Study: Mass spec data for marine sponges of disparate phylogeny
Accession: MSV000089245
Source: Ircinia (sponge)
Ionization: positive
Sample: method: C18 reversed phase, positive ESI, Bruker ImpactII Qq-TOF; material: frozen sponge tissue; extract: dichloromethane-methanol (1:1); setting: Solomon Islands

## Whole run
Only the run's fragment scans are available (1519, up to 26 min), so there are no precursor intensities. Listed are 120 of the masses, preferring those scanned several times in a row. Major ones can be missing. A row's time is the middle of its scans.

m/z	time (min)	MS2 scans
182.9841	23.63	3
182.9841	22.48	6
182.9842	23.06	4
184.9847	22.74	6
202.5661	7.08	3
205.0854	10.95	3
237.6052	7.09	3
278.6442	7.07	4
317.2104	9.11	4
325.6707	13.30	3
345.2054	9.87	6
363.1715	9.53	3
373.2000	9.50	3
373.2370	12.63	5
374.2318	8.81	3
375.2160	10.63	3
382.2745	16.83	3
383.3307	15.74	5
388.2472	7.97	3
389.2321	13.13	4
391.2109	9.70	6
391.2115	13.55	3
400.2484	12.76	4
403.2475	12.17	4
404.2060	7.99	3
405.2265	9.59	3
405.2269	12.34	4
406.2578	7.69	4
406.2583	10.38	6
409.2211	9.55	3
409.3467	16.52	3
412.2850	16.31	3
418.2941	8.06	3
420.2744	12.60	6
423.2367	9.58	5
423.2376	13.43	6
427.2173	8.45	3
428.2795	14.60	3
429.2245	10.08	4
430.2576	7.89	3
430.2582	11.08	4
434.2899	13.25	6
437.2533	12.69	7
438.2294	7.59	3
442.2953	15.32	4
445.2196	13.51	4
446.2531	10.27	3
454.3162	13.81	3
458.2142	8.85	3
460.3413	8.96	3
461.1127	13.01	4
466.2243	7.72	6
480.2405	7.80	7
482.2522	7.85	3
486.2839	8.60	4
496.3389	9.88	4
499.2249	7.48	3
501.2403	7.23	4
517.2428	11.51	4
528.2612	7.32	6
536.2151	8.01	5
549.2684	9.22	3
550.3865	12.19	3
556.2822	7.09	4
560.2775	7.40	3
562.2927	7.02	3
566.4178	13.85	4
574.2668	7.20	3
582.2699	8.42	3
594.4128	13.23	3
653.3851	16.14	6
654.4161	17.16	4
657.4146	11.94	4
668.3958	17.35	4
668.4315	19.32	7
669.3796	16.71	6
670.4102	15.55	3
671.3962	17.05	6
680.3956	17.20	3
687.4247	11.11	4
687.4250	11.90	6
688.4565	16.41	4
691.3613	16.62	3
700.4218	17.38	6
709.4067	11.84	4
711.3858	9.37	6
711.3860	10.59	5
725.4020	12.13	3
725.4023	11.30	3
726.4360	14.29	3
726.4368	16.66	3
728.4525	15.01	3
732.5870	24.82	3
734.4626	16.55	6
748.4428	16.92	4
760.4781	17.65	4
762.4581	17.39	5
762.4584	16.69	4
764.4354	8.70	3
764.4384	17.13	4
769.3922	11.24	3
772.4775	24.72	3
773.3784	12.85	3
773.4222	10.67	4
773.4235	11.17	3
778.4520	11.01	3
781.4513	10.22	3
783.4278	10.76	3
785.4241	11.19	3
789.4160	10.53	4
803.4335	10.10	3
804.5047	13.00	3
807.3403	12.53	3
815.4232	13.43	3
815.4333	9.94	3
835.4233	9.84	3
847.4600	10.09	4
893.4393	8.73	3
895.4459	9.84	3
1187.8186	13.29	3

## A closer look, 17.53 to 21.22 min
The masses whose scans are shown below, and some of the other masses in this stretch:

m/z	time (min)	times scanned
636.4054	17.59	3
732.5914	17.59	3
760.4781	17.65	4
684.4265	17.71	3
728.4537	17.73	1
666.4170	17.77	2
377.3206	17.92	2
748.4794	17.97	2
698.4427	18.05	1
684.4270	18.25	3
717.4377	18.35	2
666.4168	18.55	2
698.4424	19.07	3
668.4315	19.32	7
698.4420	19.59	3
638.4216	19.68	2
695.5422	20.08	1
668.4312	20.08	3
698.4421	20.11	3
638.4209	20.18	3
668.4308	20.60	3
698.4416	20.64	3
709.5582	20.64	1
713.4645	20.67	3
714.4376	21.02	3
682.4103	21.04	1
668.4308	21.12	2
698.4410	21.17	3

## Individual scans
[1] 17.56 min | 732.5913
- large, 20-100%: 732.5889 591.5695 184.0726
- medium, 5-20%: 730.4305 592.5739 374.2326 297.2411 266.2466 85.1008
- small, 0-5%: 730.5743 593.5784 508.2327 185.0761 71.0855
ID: The ion is C41H83NO7P+. Estimated probability 0.94.
Annotated peaks: 71.0855: C5H11+; 85.1008: C6H13+; 184.0726: C5H15NO4P+; 266.2466: C17H32NO+; 297.2411: C18H33O3+; 591.5695: C39H75O3+; 732.5889: C41H83NO7P+ (precursor)

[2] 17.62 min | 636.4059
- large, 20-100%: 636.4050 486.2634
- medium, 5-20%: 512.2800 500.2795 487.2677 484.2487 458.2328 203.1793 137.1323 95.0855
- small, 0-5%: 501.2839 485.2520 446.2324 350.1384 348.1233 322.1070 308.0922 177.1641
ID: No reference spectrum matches. Candidate ion formulas, none certain: C42H54NO4+, score 0.09. Fragments with one fitting formula: 95.0855 C7H11+.

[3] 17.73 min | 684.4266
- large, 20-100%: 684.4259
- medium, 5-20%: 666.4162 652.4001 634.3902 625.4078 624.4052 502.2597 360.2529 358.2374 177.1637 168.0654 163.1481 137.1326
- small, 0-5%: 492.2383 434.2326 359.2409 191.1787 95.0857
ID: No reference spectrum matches. Candidate ion formulas, none certain: C43H58NO6+, score 0.45; C36H63NO9P+, score 0.39. Neutral losses: H2O to 666.4162, CH4O to 652.4001, C2H4O2 to 624.4052. Fragments with one fitting formula: 163.1481 C12H19+, 95.0857 C7H11+.

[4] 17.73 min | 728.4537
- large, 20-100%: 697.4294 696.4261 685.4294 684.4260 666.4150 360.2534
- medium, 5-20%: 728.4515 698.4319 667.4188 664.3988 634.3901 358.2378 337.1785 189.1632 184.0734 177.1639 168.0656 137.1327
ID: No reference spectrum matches. No confident formula. Neutral losses: CH4O to 696.4261.

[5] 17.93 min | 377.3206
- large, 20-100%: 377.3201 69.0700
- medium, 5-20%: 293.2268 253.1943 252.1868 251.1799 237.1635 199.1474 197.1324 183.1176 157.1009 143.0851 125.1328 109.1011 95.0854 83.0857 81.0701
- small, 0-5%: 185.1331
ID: The ion is C28H41+. Estimated probability 0.99.
Annotated peaks: 69.0700: C5H9+; 81.0701: C6H9+; 83.0857: C6H11+; 95.0854: C7H11+; 109.1011: C8H13+; 125.1328: C9H17+; 143.0851: C11H11+; 157.1009: C12H13+; 183.1176: C14H15+; 185.1331: C14H17+; 197.1324: C15H17+; 199.1474: C15H19+; 237.1635: C18H21+; 251.1799: C19H23+; 253.1943: C19H25+; 293.2268: C22H29+ (C6H12 lost); 377.3201: C28H41+ (precursor)

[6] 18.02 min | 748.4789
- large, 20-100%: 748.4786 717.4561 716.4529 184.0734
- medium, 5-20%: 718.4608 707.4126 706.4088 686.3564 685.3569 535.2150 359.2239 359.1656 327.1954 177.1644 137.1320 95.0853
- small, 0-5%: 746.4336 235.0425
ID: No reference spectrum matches. No confident formula. Neutral losses: CH4O to 716.4529. Fragments with one fitting formula: 95.0853 C7H11+.

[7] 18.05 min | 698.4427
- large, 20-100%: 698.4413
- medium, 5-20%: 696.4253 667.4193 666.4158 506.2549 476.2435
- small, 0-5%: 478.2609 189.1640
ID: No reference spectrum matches. Candidate ion formulas, none certain: C44H60NO6+, score 0.09. Neutral losses: CH4O to 666.4158.

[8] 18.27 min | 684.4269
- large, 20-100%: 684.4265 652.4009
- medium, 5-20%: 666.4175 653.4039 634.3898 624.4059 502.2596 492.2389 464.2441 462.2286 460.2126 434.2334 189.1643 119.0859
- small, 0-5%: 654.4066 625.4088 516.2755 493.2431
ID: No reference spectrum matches. Candidate ion formulas, none certain: C43H58NO6+, score 0.47. Neutral losses: H2O to 666.4175, CH4O to 652.4009, C2H4O2 to 624.4059. Fragments with one fitting formula: 119.0859 C9H11+.

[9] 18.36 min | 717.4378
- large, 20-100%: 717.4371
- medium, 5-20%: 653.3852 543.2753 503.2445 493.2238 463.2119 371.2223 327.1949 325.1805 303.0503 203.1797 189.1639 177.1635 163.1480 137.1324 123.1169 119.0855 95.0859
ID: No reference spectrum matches. Candidate ion formulas, none certain: C44H61O8+, score 0.11. Fragments with one fitting formula: 163.1480 C12H19+, 123.1169 C9H15+, 119.0855 C9H11+, 95.0859 C7H11+.

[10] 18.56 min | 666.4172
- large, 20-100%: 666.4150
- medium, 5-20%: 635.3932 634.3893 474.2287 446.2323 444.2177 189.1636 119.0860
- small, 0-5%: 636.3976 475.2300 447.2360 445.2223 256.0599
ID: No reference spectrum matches. No confident formula. Neutral losses: CH4O to 634.3893. Fragments with one fitting formula: 119.0860 C9H11+.

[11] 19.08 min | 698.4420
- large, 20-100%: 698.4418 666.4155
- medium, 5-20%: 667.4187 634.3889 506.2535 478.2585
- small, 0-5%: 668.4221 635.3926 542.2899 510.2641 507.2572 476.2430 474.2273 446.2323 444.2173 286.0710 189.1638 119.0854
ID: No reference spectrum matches. Candidate ion formulas, none certain: C37H65NO9P+, score 0.10. Neutral losses: CH4O to 666.4155. Fragments with one fitting formula: 119.0854 C9H11+.

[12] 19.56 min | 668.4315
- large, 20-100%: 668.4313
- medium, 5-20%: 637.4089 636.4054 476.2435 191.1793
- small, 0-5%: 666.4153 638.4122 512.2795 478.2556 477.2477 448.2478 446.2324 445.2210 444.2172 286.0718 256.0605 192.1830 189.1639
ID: C43H58NO5+; most likely C43H57NO5 as [M+H]+. No structure assigned. Estimated probability 0.79.
Annotated peaks: 189.1639: C14H21+; 191.1793: C14H23+; 256.0605: C14H10NO4+; 286.0718: C15H12NO5+; 444.2172: C28H30NO4+; 446.2324: C28H32NO4+; 448.2478: C28H34NO4+; 476.2435: C29H34NO5+; 478.2556: C29H36NO5+; 512.2795: C33H38NO4+; 636.4054: C42H54NO4+ (CH4O lost); 668.4313: C43H58NO5+ (precursor)

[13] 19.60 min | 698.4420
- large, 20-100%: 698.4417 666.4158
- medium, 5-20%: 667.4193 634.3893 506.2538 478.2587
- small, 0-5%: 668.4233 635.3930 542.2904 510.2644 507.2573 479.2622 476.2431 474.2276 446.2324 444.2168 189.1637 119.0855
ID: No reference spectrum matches. Candidate ion formulas, none certain: C44H60NO6+, score 0.12; C37H65NO9P+, score 0.10. Neutral losses: CH4O to 666.4158. Fragments with one fitting formula: 119.0855 C9H11+.

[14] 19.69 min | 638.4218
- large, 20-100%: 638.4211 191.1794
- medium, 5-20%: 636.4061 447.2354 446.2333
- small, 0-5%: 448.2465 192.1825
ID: C42H56NO4+; most likely C42H55NO4 as [M+H]+. No structure assigned. Estimated probability 0.74.
Annotated peaks: 191.1794: C14H23+; 446.2333: C28H32NO4+; 448.2465: C28H34NO4+; 638.4211: C42H56NO4+ (precursor)

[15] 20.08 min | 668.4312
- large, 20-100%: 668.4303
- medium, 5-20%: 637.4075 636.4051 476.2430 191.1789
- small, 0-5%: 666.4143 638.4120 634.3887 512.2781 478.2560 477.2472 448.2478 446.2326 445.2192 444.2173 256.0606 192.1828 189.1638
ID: C43H58NO5+; most likely C43H57NO5 as [M+H]+. No structure assigned. Estimated probability 0.78.
Annotated peaks: 189.1638: C14H21+; 191.1789: C14H23+; 256.0606: C14H10NO4+; 444.2173: C28H30NO4+; 446.2326: C28H32NO4+; 448.2478: C28H34NO4+; 476.2430: C29H34NO5+; 478.2560: C29H36NO5+; 512.2781: C33H38NO4+; 634.3887: C42H52NO4+; 636.4051: C42H54NO4+ (CH4O lost); 668.4303: C43H58NO5+ (precursor)

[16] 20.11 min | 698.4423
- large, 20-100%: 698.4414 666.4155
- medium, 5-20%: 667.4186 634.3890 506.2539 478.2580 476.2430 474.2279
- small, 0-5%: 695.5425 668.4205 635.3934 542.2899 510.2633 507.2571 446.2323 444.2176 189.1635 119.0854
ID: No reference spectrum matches. No confident formula. Neutral losses: CH4O to 666.4155. Fragments with one fitting formula: 119.0854 C9H11+.

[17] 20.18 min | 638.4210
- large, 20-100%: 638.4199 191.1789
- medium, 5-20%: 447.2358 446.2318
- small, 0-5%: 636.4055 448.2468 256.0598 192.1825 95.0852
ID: C42H56NO4+; most likely C42H55NO4 as [M+H]+. No structure assigned. Estimated probability 0.76.
Annotated peaks: 95.0852: C7H11+; 191.1789: C14H23+; 256.0598: C14H10NO4+; 446.2318: C28H32NO4+; 448.2468: C28H34NO4+; 638.4199: C42H56NO4+ (precursor)

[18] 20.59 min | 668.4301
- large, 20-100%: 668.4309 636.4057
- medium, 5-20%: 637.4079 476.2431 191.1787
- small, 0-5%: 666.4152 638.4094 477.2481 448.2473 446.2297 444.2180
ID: C43H58NO5+; most likely C43H57NO5 as [M+H]+. No structure assigned. Estimated probability 0.79.
Annotated peaks: 191.1787: C14H23+; 444.2180: C28H30NO4+; 446.2297: C28H32NO4+; 448.2473: C28H34NO4+; 476.2431: C29H34NO5+; 636.4057: C42H54NO4+ (CH4O lost); 668.4309: C43H58NO5+ (precursor)

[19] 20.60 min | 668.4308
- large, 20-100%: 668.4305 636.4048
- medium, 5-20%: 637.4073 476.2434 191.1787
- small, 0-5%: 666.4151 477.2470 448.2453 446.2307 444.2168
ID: C43H58NO5+; most likely C43H57NO5 as [M+H]+. No structure assigned. Estimated probability 0.79.
Annotated peaks: 191.1787: C14H23+; 444.2168: C28H30NO4+; 446.2307: C28H32NO4+; 448.2453: C28H34NO4+; 476.2434: C29H34NO5+; 636.4048: C42H54NO4+ (CH4O lost); 668.4305: C43H58NO5+ (precursor)

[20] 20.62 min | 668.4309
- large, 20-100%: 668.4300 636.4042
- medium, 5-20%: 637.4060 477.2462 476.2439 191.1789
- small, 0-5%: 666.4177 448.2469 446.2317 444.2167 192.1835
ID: C43H58NO5+; most likely C43H57NO5 as [M+H]+. No structure assigned. Estimated probability 0.79.
Annotated peaks: 191.1789: C14H23+; 444.2167: C28H30NO4+; 446.2317: C28H32NO4+; 448.2469: C28H34NO4+; 476.2439: C29H34NO5+; 636.4042: C42H54NO4+ (CH4O lost); 668.4300: C43H58NO5+ (precursor)

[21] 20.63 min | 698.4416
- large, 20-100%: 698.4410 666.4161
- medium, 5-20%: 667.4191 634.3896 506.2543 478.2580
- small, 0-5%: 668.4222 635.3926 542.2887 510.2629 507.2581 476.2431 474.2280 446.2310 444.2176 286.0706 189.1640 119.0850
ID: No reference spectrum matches. Candidate ion formulas, none certain: C37H65NO9P+, score 0.14. Neutral losses: CH4O to 666.4161. Fragments with one fitting formula: 119.0850 C9H11+.

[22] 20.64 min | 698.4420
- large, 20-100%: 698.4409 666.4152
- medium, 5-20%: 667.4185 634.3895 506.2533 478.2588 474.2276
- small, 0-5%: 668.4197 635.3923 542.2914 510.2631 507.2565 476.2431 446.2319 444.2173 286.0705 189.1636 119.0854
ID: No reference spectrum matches. Candidate ion formulas, none certain: C37H65NO9P+, score 0.10. Neutral losses: CH4O to 666.4152. Fragments with one fitting formula: 119.0854 C9H11+.

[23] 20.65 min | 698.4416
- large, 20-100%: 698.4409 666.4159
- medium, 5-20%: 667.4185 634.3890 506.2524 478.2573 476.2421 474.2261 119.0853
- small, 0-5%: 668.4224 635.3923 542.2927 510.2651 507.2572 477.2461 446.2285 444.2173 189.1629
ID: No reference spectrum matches. Candidate ion formulas, none certain: C37H65NO9P+, score 0.14. Neutral losses: CH4O to 666.4159. Fragments with one fitting formula: 119.0853 C9H11+.

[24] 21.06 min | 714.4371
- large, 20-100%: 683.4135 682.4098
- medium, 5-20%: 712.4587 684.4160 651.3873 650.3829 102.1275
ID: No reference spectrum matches. No confident formula. Neutral losses: CH4O to 682.4098. Fragments with one fitting formula: 102.1275 C6H16N+.

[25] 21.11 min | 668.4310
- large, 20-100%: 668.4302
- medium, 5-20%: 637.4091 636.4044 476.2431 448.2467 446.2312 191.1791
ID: C43H58NO5+; most likely C43H57NO5 as [M+H]+. No structure assigned. Estimated probability 0.77.
Annotated peaks: 191.1791: C14H23+; 446.2312: C28H32NO4+; 448.2467: C28H34NO4+; 476.2431: C29H34NO5+; 636.4044: C42H54NO4+ (CH4O lost); 668.4302: C43H58NO5+ (precursor)

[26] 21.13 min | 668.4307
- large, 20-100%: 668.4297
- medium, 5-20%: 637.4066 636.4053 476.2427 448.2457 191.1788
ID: C43H58NO5+; most likely C43H57NO5 as [M+H]+. No structure assigned. A better scan would help confirm this. Estimated probability 0.73.
Annotated peaks: 191.1788: C14H23+; 448.2457: C28H34NO4+; 476.2427: C29H34NO5+; 636.4053: C42H54NO4+ (CH4O lost); 668.4297: C43H58NO5+ (precursor)

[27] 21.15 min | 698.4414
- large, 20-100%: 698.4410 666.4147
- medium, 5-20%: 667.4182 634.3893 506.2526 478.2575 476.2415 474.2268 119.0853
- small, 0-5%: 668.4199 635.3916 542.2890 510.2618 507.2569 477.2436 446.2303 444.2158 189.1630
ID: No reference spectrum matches. Candidate ion formulas, none certain: C44H60NO6+, score 0.15. Neutral losses: CH4O to 666.4147. Fragments with one fitting formula: 119.0853 C9H11+.

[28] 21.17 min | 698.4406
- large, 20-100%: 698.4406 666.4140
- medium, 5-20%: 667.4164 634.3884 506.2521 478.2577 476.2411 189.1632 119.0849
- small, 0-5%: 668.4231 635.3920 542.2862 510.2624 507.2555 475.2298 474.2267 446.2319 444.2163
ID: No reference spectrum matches. Candidate ion formulas, none certain: C37H65NO9P+, score 0.27. Neutral losses: CH4O to 666.4140.

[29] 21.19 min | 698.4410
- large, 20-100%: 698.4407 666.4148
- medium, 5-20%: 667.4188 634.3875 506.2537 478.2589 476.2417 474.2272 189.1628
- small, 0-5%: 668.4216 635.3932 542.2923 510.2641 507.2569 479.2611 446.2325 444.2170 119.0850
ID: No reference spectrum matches. Candidate ion formulas, none certain: C44H60NO6+, score 0.14. Neutral losses: CH4O to 666.4148. Fragments with one fitting formula: 119.0850 C9H11+.

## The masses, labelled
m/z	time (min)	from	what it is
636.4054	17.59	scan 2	unassigned
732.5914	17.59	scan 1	C41H83NO7P+
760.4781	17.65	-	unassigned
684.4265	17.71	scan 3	unassigned
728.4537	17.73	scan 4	unassigned
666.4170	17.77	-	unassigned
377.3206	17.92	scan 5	C28H41+
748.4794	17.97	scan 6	unassigned
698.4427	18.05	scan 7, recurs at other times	unassigned (perhaps background, or a peak's tail)
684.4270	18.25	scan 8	unassigned
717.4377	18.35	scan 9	unassigned
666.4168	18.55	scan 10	unassigned
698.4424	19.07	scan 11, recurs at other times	unassigned (perhaps background, or a peak's tail)
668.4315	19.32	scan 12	probably C43H57NO5 [M+H]+
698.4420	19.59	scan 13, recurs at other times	unassigned (perhaps background, or a peak's tail)
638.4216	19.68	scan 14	probably C42H55NO4 [M+H]+
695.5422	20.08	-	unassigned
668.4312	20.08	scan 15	probably C43H57NO5 [M+H]+
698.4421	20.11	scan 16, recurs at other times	unassigned (perhaps background, or a peak's tail)
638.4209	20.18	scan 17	probably C42H55NO4 [M+H]+
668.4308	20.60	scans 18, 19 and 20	probably C43H57NO5 [M+H]+
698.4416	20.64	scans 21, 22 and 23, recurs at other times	unassigned (perhaps background, or a peak's tail)
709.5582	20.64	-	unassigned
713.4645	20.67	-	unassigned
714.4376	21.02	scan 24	unassigned
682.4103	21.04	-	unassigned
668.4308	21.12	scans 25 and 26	probably C43H57NO5 [M+H]+
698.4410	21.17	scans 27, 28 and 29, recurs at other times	unassigned (perhaps background, or a peak's tail)